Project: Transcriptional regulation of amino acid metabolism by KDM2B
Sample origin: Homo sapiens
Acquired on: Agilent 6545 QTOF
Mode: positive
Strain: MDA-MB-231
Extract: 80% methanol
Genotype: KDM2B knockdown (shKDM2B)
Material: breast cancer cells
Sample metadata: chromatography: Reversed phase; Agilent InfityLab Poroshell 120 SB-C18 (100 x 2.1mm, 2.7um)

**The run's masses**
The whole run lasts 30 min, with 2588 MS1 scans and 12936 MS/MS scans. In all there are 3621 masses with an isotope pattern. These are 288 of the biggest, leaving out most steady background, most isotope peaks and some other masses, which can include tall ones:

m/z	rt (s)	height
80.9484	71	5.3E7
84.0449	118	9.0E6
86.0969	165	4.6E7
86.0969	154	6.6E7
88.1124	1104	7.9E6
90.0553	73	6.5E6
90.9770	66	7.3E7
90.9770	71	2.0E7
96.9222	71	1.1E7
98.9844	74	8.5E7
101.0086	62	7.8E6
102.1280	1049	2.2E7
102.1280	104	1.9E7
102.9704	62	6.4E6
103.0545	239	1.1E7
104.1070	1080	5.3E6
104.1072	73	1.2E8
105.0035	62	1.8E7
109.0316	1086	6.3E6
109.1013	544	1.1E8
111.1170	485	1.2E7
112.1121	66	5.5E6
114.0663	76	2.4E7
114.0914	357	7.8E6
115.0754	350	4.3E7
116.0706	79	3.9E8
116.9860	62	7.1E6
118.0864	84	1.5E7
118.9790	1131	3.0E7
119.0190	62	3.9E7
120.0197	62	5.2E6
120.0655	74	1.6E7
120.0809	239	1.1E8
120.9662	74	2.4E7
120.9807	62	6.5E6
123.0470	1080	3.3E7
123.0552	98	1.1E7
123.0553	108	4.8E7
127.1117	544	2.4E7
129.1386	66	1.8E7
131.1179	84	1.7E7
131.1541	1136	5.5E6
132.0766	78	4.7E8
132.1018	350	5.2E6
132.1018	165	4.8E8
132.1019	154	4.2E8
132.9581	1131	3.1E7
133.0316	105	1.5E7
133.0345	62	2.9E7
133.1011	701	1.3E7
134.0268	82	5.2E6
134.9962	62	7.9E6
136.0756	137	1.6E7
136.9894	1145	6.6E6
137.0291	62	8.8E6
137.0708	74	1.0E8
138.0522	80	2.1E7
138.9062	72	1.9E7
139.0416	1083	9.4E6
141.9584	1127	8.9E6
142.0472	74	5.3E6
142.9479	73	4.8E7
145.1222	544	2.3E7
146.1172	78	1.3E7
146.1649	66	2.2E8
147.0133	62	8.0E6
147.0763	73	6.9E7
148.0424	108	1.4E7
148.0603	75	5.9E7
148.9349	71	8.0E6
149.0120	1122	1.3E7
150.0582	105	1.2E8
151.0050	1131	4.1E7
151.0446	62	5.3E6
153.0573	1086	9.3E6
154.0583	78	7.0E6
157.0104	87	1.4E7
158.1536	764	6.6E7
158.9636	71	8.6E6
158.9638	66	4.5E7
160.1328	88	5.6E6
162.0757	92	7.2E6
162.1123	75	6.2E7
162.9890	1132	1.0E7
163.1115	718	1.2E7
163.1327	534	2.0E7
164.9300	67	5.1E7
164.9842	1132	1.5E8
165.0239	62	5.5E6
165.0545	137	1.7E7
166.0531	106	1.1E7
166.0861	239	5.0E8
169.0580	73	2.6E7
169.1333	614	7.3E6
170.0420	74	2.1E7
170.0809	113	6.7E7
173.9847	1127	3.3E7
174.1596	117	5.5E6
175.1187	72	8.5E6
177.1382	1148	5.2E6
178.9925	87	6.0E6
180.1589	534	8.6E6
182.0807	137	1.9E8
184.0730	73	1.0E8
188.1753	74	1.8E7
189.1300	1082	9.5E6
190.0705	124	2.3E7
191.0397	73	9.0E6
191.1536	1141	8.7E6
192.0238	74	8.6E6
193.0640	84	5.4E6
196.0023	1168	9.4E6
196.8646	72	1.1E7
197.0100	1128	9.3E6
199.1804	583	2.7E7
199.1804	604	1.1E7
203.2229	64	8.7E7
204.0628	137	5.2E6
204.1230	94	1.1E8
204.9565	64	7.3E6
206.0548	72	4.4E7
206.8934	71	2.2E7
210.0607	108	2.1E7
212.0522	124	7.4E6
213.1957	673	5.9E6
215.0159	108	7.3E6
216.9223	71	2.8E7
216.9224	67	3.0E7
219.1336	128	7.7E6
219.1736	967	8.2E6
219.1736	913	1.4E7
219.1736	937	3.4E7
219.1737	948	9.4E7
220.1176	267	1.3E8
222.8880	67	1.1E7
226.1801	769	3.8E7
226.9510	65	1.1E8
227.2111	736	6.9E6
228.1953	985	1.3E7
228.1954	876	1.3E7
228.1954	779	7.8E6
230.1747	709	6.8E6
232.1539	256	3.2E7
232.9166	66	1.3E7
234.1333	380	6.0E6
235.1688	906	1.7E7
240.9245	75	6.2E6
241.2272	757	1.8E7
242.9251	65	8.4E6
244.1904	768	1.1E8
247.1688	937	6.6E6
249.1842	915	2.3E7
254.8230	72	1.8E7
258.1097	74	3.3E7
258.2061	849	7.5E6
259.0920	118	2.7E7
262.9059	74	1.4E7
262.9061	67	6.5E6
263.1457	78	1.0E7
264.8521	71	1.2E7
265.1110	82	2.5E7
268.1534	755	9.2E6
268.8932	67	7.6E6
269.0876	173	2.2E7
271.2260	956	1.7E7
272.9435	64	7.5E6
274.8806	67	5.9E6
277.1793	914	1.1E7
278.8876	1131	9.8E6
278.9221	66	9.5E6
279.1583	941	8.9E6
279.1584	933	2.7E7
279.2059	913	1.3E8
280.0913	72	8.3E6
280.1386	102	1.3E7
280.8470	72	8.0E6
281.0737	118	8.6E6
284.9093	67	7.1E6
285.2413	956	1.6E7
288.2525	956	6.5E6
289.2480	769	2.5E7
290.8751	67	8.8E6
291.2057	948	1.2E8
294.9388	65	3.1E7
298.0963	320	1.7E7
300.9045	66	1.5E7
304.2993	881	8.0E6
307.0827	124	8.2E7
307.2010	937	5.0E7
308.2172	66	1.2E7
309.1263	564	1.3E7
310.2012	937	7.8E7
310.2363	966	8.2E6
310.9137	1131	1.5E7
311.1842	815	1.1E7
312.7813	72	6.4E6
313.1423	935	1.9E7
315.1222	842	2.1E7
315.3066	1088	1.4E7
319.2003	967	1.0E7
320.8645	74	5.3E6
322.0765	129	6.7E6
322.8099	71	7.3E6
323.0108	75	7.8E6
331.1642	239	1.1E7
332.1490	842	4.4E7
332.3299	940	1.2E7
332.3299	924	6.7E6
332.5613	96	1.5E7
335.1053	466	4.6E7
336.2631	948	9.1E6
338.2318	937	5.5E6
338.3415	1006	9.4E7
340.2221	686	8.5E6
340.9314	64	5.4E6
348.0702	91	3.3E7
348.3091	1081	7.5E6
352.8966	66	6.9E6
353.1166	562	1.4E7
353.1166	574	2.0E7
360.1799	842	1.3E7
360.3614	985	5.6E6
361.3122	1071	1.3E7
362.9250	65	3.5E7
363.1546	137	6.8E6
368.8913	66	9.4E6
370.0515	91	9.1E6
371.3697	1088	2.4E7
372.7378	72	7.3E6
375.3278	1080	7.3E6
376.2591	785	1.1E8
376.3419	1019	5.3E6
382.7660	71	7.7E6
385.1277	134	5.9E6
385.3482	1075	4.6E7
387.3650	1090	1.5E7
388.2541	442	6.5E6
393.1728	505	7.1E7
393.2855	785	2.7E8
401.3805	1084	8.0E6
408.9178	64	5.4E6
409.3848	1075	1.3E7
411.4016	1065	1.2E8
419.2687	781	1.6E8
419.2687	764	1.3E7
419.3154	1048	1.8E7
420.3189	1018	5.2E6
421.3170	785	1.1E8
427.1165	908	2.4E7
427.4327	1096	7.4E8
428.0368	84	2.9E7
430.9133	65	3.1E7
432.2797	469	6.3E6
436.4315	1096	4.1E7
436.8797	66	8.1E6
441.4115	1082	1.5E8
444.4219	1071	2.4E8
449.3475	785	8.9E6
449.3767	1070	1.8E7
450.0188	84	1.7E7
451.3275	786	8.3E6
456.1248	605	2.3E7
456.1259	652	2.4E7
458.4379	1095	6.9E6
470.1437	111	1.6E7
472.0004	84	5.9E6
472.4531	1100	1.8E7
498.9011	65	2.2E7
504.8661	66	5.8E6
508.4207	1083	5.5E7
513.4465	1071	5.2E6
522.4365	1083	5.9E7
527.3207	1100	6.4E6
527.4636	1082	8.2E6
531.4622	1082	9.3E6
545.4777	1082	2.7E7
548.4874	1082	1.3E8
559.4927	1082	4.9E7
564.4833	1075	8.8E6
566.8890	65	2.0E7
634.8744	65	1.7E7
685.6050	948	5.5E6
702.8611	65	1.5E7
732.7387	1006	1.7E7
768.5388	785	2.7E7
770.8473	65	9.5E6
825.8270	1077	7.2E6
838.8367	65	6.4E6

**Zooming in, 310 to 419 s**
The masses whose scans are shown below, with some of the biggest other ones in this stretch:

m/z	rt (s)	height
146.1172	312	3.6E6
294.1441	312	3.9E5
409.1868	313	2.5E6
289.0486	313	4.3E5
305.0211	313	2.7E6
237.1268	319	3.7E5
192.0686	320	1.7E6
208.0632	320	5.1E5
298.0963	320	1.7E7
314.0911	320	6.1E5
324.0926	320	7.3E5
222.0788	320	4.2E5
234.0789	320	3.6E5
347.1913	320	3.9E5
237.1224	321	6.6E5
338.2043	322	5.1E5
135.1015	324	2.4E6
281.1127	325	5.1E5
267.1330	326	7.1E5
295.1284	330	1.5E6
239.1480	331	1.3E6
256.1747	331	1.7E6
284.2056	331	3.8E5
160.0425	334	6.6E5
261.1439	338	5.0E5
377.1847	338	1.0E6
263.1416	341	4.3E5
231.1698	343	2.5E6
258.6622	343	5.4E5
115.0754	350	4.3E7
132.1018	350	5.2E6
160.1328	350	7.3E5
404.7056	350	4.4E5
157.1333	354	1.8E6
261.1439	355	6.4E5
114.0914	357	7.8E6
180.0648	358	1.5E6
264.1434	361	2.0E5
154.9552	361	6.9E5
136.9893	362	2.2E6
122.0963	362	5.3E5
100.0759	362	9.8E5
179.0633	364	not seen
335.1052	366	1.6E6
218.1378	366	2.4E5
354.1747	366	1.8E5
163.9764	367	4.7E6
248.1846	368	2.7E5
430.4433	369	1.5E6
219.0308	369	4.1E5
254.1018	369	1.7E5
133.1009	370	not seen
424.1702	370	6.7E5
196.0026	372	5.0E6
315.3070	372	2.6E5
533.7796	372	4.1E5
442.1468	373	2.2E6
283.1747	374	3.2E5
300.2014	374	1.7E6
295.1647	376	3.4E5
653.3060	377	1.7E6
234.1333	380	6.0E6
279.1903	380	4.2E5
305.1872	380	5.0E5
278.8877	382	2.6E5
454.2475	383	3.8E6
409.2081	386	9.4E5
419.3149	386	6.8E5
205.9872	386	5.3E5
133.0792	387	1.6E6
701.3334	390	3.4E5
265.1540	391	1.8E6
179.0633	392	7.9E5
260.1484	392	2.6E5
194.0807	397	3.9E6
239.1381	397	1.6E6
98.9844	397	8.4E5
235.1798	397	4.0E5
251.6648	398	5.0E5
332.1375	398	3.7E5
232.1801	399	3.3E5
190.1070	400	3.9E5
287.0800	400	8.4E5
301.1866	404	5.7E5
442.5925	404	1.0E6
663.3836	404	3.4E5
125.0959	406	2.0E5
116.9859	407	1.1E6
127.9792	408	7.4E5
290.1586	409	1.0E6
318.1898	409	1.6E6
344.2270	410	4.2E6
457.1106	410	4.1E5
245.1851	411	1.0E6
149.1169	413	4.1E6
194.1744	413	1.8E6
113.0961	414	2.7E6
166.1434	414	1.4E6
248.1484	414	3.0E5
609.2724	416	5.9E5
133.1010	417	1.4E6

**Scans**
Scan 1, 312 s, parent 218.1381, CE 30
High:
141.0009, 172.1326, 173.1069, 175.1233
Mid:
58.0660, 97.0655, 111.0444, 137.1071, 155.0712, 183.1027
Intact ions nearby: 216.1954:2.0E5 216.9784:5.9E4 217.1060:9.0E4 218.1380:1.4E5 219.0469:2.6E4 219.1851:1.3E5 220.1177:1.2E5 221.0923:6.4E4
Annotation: Composition C10H20NO4+; not identified further.

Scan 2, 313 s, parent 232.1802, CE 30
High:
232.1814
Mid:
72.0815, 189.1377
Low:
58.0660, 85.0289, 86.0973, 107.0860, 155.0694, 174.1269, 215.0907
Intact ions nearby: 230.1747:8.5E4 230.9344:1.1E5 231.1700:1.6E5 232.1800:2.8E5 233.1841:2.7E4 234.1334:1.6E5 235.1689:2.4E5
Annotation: Best ion formula, uncertain: C14H22N3+. Confidence 0.51.
Annotated peaks: 58.0660 = C3H8N+; 72.0815 = C4H10N+; 86.0973 = C5H12N+; 107.0860 = C8H11+; 232.1814 = C14H22N3+ (precursor)

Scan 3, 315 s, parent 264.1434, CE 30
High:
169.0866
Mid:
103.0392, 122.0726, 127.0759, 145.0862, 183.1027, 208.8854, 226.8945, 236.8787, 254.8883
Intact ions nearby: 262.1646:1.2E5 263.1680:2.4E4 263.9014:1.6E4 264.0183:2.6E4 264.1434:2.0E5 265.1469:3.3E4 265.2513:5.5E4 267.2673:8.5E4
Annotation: C11H22NO6+; most likely C11H18O6 as [M+NH4]+. No structure assigned. Confidence 0.70.
Annotated peaks: 103.0392 = C4H7O3+; 122.0726 = C8H10O+•; 127.0759 = C7H11O2+; 145.0862 = C7H13O3+; 169.0866 = C9H13O3+; 183.1027 = C10H15O3+

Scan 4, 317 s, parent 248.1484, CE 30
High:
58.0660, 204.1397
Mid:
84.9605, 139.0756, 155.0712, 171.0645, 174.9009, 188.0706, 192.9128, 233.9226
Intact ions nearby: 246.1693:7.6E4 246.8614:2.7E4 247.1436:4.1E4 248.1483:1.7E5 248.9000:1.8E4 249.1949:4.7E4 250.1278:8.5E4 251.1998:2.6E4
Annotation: Best ion formula, uncertain: C11H22NO5+. This scan alone may not settle the call. Some main peaks are unassigned, so the spectrum may be mixed.

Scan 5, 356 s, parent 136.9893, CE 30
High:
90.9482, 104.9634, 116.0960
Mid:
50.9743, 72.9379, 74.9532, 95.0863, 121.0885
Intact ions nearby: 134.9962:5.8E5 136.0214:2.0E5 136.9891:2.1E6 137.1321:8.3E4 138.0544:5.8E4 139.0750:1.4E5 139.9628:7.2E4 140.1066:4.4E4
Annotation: Likely inorganic or metal-containing ion. Confidence 0.80.

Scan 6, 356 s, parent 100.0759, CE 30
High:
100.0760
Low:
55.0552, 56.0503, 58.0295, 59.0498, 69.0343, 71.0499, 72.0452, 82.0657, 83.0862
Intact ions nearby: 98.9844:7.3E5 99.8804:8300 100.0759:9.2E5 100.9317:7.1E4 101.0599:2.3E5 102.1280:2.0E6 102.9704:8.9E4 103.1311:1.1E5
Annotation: Best ion formula, uncertain: C5H10NO+. Confidence 0.85.
Annotated peaks: 55.0552 = C4H7+; 56.0503 = C3H6N+; 58.0295 = C2H4NO+; 59.0498 = C3H7O+; 69.0343 = C4H5O+; 71.0499 = C4H7O+; 72.0452 = C3H6NO+; 82.0657 = C5H8N+; 100.0760 = C5H10NO+ (precursor)

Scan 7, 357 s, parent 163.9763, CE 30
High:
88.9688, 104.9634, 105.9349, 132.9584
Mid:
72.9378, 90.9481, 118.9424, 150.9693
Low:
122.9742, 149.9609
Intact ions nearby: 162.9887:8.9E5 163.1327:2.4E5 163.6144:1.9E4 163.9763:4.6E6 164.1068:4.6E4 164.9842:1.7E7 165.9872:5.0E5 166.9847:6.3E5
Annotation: Likely inorganic or metal-containing ion. Confidence 0.80.

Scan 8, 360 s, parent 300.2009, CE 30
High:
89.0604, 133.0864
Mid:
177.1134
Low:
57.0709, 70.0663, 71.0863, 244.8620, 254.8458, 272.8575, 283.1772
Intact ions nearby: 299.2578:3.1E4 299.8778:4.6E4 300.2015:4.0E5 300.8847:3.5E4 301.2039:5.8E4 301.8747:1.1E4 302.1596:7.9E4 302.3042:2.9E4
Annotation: Tentatively Hexaethylene glycol, OCCOCCOCCOCCOCCOCCO (C12H26O7, [M+NH4]+). Another ion of the same compound would help confirm this. Confidence 0.52.
Annotated peaks: 57.0709 = C4H9+; 71.0863 = C5H11+; 89.0604 = C4H9O2+; 133.0864 = C6H13O3+; 283.1772 = C12H27O7+

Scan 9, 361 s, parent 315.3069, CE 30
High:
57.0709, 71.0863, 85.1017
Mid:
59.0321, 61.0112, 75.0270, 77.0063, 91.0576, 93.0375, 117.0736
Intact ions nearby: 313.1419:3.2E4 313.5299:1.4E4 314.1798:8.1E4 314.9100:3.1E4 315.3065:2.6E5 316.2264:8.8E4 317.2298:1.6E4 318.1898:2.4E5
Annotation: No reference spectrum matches. Formula: undetermined. By mass alone: 85.1017 C6H13+, 71.0863 C5H11+.

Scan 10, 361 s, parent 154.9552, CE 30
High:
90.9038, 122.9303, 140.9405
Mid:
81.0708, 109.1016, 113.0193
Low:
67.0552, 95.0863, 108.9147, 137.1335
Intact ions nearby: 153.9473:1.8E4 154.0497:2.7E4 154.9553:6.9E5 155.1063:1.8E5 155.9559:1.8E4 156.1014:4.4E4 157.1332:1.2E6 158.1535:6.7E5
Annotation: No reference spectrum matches. Formula: undetermined. Precursor loses CH4O to 122.9303, C2H6O to 108.9147.

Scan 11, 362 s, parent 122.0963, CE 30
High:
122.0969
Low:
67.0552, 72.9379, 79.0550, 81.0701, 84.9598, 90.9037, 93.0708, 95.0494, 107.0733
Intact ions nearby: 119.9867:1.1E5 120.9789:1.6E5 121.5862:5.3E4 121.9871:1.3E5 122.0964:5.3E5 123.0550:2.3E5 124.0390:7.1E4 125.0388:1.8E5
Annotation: Composition C8H12N+; not identified further.

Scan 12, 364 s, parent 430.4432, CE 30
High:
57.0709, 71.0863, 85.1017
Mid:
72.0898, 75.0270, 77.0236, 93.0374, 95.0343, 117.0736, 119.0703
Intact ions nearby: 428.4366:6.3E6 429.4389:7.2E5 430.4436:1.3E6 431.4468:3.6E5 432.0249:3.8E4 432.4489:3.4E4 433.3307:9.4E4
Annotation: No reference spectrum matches. Formula: undetermined. By mass alone: 119.0703 C5H11O3+, 85.1017 C6H13+, 77.0236 C2H5O3+, 71.0863 C5H11+.

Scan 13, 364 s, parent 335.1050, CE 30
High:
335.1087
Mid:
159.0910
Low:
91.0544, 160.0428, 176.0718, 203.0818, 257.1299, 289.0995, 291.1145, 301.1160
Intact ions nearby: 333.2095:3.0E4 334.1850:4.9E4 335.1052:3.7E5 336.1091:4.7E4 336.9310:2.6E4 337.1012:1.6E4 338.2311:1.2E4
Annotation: Composition C16H19N2O4S+; not identified further.

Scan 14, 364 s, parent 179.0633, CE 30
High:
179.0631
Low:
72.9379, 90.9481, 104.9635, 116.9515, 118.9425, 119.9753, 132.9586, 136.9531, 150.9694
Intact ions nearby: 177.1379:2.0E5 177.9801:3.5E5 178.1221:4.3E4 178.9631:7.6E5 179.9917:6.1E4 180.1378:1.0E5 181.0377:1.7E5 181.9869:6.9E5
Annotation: Likely inorganic or metal-containing ion. This scan alone may not settle the call. Confidence 0.78.

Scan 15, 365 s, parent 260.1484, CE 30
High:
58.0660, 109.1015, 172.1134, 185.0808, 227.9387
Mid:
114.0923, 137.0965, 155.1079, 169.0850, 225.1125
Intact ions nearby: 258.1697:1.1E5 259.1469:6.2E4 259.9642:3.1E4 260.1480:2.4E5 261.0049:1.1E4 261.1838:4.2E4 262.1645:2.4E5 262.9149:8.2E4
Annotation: Best ion formula, uncertain: C12H22NO5+. Confidence 0.79.
Annotated peaks: 58.0660 = C3H8N+; 109.1015 = C8H13+; 114.0923 = C6H12NO+; 137.0965 = C9H13O+; 155.1079 = C9H15O2+; 185.0808 = C9H13O4+; 225.1125 = C12H17O4+

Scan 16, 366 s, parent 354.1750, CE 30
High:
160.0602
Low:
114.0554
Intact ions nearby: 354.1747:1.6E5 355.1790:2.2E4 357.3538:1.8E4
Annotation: Tentatively O=C(O)COCC(=O)NCCOCCOCCOCCOCCO (C14H27NO9, [M+H]+). Confidence 0.51. Likely class: Carboxylic acids and derivatives.
Annotated peaks: 114.0554 = C5H8NO2+; 160.0602 = C6H10NO4+
Possible structures for C14H27NO9 [M+H]+ (probability): O=C(O)COCC(=O)NCCOCCOCCOCCOCCO: 0.51; none of these: 0.49

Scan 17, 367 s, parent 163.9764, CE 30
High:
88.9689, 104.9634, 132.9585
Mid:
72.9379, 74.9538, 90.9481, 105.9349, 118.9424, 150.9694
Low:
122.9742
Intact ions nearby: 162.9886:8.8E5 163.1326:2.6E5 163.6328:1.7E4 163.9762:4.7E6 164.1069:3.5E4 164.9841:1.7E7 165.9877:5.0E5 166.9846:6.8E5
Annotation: Likely inorganic or metal-containing ion. Confidence 0.80.

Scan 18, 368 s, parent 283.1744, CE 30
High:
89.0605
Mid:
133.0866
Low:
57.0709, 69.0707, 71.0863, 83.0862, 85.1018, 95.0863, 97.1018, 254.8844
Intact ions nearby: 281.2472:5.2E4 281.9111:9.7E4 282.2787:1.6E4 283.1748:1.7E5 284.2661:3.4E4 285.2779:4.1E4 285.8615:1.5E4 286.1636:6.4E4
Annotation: Appears at about the same time as scan 8, and together they fit one molecule, C12H26O7, as [M+NH4]+ there and [M+H]+ here. Tentatively Hexaethylene glycol, OCCOCCOCCOCCOCCOCCO (C12H26O7, [M+H]+). Confidence 0.58.
Annotated peaks: 57.0709 = C4H9+; 69.0707 = C5H9+; 71.0863 = C5H11+; 83.0862 = C6H11+; 85.1018 = C6H13+; 89.0605 = C4H9O2+; 95.0863 = C7H11+; 97.1018 = C7H13+; 133.0866 = C6H13O3+
Possible structures for C12H26O7 [M+H]+ (probability): Hexaethylene glycol, OCCOCCOCCOCCOCCOCCO: 0.58; none of these: 0.42

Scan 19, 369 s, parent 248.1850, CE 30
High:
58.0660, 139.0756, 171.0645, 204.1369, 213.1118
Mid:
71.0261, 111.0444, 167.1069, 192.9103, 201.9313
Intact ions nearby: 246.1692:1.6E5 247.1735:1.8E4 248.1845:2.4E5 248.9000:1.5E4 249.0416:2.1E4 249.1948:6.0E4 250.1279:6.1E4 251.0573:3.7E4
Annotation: Best ion formula, uncertain: C12H26NO4+. The call may need more than this one scan. Some main peaks are unassigned, so the spectrum may be mixed.

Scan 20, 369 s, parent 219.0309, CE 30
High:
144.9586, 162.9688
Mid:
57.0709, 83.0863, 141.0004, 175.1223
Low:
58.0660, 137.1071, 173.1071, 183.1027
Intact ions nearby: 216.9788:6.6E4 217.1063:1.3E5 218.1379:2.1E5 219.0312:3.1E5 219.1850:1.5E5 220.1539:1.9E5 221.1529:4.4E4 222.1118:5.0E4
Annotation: Reads as iron adduct ion (FeC7H15O4+). Confidence 0.68.

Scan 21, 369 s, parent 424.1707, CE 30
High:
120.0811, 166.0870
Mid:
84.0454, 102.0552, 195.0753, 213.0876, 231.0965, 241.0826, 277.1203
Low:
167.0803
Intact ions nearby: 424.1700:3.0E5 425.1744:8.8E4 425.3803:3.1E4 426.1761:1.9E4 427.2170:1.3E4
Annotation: Tentatively Glu-Glu-Phe, NC(CCC(=O)O)C(=O)NC(CCC(=O)O)C(=O)NC(Cc1ccccc1)C(=O)O or a related isomer (C19H25N3O8, [M+H]+). Confidence 0.68. Likely class: Polypeptides.
Annotated peaks: 84.0454 = C4H6NO+; 102.0552 = C4H8NO2+; 120.0811 = C8H10N+; 166.0870 = C9H12NO2+; 213.0876 = C9H13N2O4+; 241.0826 = C10H13N2O5+; 277.1203 = C14H17N2O4+

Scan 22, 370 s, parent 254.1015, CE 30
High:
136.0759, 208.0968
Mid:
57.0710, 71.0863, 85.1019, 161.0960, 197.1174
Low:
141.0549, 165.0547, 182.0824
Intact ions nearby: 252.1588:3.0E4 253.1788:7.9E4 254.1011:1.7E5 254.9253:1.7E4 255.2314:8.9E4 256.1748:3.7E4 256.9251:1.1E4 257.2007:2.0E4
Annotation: Likely N-Lactoyl-tyrosine (N-Lac-Tyr), CC(O)C(=O)NC(Cc1ccc(O)cc1)C(=O)O or a close isomer (C12H15NO5, [M+H]+). Confidence 0.76. Likely class: Carboxylic acids and derivatives.
Annotated peaks: 57.0710 = C4H9+; 71.0863 = C5H11+; 85.1019 = C6H13+; 136.0759 = C8H10NO+; 141.0549 = C7H9O3+; 161.0960 = C11H13O+; 165.0547 = C9H9O3+; 182.0824 = C9H12NO3+; 208.0968 = C11H14NO3+
Possible structures for C12H15NO5 [M+H]+ (probability): N-Lactoyl-tyrosine (N-Lac-Tyr), CC(O)C(=O)NC(Cc1ccc(O)cc1)C(=O)O: 0.29; none of these: 0.71

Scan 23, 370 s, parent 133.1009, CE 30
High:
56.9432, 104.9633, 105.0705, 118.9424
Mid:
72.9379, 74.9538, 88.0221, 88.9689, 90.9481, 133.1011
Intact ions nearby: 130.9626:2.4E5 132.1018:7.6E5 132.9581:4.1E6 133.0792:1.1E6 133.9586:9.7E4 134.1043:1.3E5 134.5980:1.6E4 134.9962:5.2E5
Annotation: Likely inorganic or metal-containing ion. Confidence 0.80.

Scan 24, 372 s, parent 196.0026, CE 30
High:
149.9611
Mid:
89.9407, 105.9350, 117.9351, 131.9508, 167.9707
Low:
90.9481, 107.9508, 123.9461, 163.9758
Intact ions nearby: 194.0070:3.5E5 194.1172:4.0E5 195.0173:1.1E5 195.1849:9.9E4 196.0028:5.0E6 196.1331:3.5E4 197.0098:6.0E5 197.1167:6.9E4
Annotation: Likely inorganic or metal-containing ion. Confidence 0.80.

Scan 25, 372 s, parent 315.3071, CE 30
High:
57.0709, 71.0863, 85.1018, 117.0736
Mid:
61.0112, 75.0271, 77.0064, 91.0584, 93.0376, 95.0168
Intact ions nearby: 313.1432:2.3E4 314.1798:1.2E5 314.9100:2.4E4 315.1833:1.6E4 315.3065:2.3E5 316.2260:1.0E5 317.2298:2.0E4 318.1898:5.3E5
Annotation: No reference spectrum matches. Formula: undetermined. By mass alone: 85.1018 C6H13+, 71.0863 C5H11+.

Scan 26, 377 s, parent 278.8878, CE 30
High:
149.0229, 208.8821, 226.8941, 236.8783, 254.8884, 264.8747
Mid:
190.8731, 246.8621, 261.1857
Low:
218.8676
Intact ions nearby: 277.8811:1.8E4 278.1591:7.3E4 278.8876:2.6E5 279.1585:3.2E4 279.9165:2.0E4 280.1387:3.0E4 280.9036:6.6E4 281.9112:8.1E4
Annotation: Likely inorganic or metal-containing ion. Confidence 0.80.

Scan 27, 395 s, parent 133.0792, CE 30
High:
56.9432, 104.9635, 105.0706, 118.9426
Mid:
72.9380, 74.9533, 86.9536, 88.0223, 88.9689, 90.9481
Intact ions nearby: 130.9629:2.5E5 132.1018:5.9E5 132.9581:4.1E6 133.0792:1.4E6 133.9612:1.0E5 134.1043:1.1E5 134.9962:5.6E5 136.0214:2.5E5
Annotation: Best ion formula, uncertain: C5H13N2S+. Some main peaks are unassigned, so the spectrum may be mixed. The spectrum may be mixed.

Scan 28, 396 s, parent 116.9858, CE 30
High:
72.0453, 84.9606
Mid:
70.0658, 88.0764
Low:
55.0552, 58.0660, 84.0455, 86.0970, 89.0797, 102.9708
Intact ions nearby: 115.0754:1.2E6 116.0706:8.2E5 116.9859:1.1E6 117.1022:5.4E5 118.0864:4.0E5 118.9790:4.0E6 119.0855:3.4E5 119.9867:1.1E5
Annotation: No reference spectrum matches. Formula: undetermined. Precursor loses CH4O to 84.9606.

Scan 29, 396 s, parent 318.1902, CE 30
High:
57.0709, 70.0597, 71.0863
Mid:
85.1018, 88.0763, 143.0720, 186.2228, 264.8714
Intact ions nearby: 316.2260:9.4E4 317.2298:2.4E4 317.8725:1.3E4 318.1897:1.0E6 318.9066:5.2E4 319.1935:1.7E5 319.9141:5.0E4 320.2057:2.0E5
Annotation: Best ion formula, uncertain: C15H28NO6+. This scan alone may not settle the call. Confidence 0.85.
Annotated peaks: 57.0709 = C4H9+; 71.0863 = C5H11+; 85.1018 = C6H13+; 88.0763 = C4H10NO+; 186.2228 = C12H28N+

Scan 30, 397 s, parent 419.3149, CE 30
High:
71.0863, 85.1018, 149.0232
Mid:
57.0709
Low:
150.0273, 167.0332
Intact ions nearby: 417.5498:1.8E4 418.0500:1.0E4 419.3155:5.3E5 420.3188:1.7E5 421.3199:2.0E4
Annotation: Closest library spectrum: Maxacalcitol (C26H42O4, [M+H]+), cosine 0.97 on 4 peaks; too weak to name it. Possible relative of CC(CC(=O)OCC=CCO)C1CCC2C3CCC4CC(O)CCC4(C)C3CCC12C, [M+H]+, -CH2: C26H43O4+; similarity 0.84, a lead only. Ranked ion formulas (unconfirmed): C26H43O4+, score 0.87. The first would be C26H42O4 as [M+H]+. If C26H43O4+: assigned product ions: 149.0232 C8H5O3+, 85.1018 C6H13+, 71.0863 C5H11+, 57.0709 C4H9+.

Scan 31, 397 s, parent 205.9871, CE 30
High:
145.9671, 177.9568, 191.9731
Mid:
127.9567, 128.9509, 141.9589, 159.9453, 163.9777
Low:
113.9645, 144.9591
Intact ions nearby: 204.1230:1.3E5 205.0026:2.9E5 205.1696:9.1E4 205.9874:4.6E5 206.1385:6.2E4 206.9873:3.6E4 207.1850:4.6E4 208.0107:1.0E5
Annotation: Likely inorganic or metal-containing ion. Confidence 0.80.

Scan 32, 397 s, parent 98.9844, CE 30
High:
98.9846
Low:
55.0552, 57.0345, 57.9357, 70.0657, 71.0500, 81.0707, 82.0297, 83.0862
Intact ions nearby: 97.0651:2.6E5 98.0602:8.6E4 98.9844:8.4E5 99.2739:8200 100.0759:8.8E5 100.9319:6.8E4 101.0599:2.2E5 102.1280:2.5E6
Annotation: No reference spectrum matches. Formula: undetermined.

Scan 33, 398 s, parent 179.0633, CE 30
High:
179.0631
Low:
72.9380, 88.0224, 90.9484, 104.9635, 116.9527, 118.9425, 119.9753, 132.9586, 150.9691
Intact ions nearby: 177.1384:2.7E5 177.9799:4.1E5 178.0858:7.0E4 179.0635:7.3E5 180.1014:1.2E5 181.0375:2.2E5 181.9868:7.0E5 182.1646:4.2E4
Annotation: Likely inorganic or metal-containing ion. Confidence 0.80.

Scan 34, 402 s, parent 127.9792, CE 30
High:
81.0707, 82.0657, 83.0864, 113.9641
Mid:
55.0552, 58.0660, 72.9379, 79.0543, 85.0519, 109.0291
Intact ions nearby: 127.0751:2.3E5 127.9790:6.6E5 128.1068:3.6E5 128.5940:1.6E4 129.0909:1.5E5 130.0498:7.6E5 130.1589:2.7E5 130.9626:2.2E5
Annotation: Reads as iron adduct ion (FeC3H6NO+). This scan alone may not settle the call. Confidence 0.92.

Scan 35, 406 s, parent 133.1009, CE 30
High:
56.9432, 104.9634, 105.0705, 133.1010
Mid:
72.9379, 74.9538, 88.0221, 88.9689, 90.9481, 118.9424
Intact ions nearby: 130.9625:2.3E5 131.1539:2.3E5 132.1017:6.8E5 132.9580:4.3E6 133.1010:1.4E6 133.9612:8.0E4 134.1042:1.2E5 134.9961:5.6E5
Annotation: Likely inorganic or metal-containing ion. Confidence 0.80. The spectrum may be mixed.

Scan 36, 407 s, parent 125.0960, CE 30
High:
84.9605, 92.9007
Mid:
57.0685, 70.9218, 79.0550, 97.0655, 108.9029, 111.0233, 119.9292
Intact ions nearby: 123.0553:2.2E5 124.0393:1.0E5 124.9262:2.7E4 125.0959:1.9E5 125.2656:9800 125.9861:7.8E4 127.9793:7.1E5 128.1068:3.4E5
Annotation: Best ion formula, uncertain: C8H13O+. May be an in-source fragment.

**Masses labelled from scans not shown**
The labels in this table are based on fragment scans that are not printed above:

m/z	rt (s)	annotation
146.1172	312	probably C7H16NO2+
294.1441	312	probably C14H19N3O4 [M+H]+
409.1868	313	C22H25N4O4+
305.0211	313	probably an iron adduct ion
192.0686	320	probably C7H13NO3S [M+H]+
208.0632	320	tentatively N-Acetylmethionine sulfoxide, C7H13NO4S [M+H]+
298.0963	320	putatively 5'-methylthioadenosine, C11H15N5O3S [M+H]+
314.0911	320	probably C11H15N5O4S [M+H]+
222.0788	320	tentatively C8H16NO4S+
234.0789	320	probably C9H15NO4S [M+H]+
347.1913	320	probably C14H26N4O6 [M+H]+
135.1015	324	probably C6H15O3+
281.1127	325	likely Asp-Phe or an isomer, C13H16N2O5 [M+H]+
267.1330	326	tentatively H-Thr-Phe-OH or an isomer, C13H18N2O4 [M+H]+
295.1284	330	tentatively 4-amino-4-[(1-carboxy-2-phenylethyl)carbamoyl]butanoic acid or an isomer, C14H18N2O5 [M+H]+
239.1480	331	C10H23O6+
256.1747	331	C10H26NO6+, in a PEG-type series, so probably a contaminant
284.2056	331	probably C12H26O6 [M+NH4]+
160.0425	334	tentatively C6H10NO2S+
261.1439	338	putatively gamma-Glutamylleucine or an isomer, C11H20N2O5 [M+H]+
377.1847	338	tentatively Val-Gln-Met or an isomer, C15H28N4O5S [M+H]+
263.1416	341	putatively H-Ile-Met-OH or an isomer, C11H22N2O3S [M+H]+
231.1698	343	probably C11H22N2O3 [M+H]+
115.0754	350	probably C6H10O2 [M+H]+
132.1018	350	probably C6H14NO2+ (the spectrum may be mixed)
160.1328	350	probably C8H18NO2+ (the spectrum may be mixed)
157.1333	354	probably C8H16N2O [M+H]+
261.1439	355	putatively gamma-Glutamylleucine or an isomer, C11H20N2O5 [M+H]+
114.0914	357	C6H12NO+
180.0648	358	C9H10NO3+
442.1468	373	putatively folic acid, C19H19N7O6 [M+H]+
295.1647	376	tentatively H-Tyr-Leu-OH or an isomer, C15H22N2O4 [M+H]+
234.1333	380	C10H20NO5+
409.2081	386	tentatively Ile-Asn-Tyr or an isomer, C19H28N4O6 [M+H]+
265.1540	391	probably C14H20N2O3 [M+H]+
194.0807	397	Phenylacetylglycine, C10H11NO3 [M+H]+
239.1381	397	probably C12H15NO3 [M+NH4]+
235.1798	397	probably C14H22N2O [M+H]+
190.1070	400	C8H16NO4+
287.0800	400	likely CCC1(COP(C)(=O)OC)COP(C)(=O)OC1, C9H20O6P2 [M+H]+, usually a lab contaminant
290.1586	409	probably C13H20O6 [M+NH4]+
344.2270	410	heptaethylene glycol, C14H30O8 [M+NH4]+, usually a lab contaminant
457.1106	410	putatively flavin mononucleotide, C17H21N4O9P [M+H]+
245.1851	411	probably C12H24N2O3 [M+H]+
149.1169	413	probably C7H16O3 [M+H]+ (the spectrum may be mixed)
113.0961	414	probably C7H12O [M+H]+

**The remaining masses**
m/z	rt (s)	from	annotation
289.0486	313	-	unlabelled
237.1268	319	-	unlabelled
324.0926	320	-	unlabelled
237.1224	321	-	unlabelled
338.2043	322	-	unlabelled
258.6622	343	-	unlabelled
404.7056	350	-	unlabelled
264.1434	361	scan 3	probably C11H18O6 [M+NH4]+
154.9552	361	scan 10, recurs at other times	unlabelled (perhaps background, or a peak's tail)
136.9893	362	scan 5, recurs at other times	probably an inorganic or metal-containing ion (perhaps background, or a peak's tail)
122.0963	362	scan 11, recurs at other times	probably C8H12N+ (perhaps background, or a peak's tail)
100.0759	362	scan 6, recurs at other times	tentatively C5H10NO+ (perhaps background, or a peak's tail)
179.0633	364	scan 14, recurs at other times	probably an inorganic or metal-containing ion (not in the survey scan, so doubtful) (perhaps background, or a peak's tail)
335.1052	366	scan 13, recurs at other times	probably C16H19N2O4S+ (perhaps background, or a peak's tail)
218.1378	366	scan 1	probably C10H20NO4+
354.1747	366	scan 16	tentatively O=C(O)COCC(=O)NCCOCCOCCOCCOCCO, C14H27NO9 [M+H]+, usually a lab contaminant
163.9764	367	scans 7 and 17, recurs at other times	probably an inorganic or metal-containing ion (perhaps background, or a peak's tail)
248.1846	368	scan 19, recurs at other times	tentatively C12H26NO4+ (the spectrum may be mixed) (perhaps background, or a peak's tail)
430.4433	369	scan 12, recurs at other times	unlabelled (perhaps background, or a peak's tail)
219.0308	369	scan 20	probably an iron adduct ion
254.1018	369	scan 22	likely N-Lactoyl-tyrosine (N-Lac-Tyr) or an isomer, C12H15NO5 [M+H]+
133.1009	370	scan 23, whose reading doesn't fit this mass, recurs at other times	unlabelled (perhaps background, or a peak's tail)
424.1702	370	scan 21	tentatively Glu-Glu-Phe or an isomer, C19H25N3O8 [M+H]+
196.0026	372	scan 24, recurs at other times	probably an inorganic or metal-containing ion (perhaps background, or a peak's tail)
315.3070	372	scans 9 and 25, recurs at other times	unlabelled (perhaps background, or a peak's tail)
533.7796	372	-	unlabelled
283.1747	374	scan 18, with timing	probably [M+H]+ of the molecule that gives 300.2014 (tentatively Hexaethylene glycol), usually a lab contaminant
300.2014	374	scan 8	tentatively Hexaethylene glycol, C12H26O7 [M+NH4]+, usually a lab contaminant
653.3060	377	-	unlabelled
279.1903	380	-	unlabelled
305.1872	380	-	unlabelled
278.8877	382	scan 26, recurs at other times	probably an inorganic or metal-containing ion (perhaps background, or a peak's tail)
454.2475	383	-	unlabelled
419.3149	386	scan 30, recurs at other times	unlabelled (perhaps background, or a peak's tail)
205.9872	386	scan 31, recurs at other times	probably an inorganic or metal-containing ion (perhaps background, or a peak's tail)
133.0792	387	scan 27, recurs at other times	tentatively C5H13N2S+ (the spectrum may be mixed) (perhaps background, or a peak's tail)
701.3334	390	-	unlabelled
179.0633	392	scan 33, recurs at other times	probably an inorganic or metal-containing ion (perhaps background, or a peak's tail)
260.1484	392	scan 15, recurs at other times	tentatively C12H22NO5+ (perhaps background, or a peak's tail)
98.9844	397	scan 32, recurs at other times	unlabelled (perhaps background, or a peak's tail)
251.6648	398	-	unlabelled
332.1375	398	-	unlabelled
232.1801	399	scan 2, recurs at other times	tentatively C14H22N3+ (perhaps background, or a peak's tail)
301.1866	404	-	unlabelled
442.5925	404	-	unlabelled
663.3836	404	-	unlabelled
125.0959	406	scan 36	tentatively C8H13O+
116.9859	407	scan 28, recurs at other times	unlabelled (perhaps background, or a peak's tail)
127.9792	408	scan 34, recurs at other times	probably an iron adduct ion (perhaps background, or a peak's tail)
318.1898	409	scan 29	tentatively C15H28NO6+
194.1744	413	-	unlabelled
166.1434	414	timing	probably [M+NH4]+ of the molecule that gives 149.1169 (C7H16O3)
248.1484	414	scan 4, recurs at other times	tentatively C11H22NO5+ (the spectrum may be mixed) (perhaps background, or a peak's tail)
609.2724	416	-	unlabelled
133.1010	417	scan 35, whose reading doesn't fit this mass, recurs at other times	unlabelled (perhaps background, or a peak's tail)

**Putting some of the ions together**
- At 374 s, 2 masses probably come from one molecule, tentatively Hexaethylene glycol (C12H26O7), usually a lab contaminant: 300.2014 [M+NH4]+ and 283.1747 [M+H]+.
- At 413 s, 2 masses probably come from one molecule, C7H16O3: 149.1169 [M+H]+ and 166.1434 [M+NH4]+.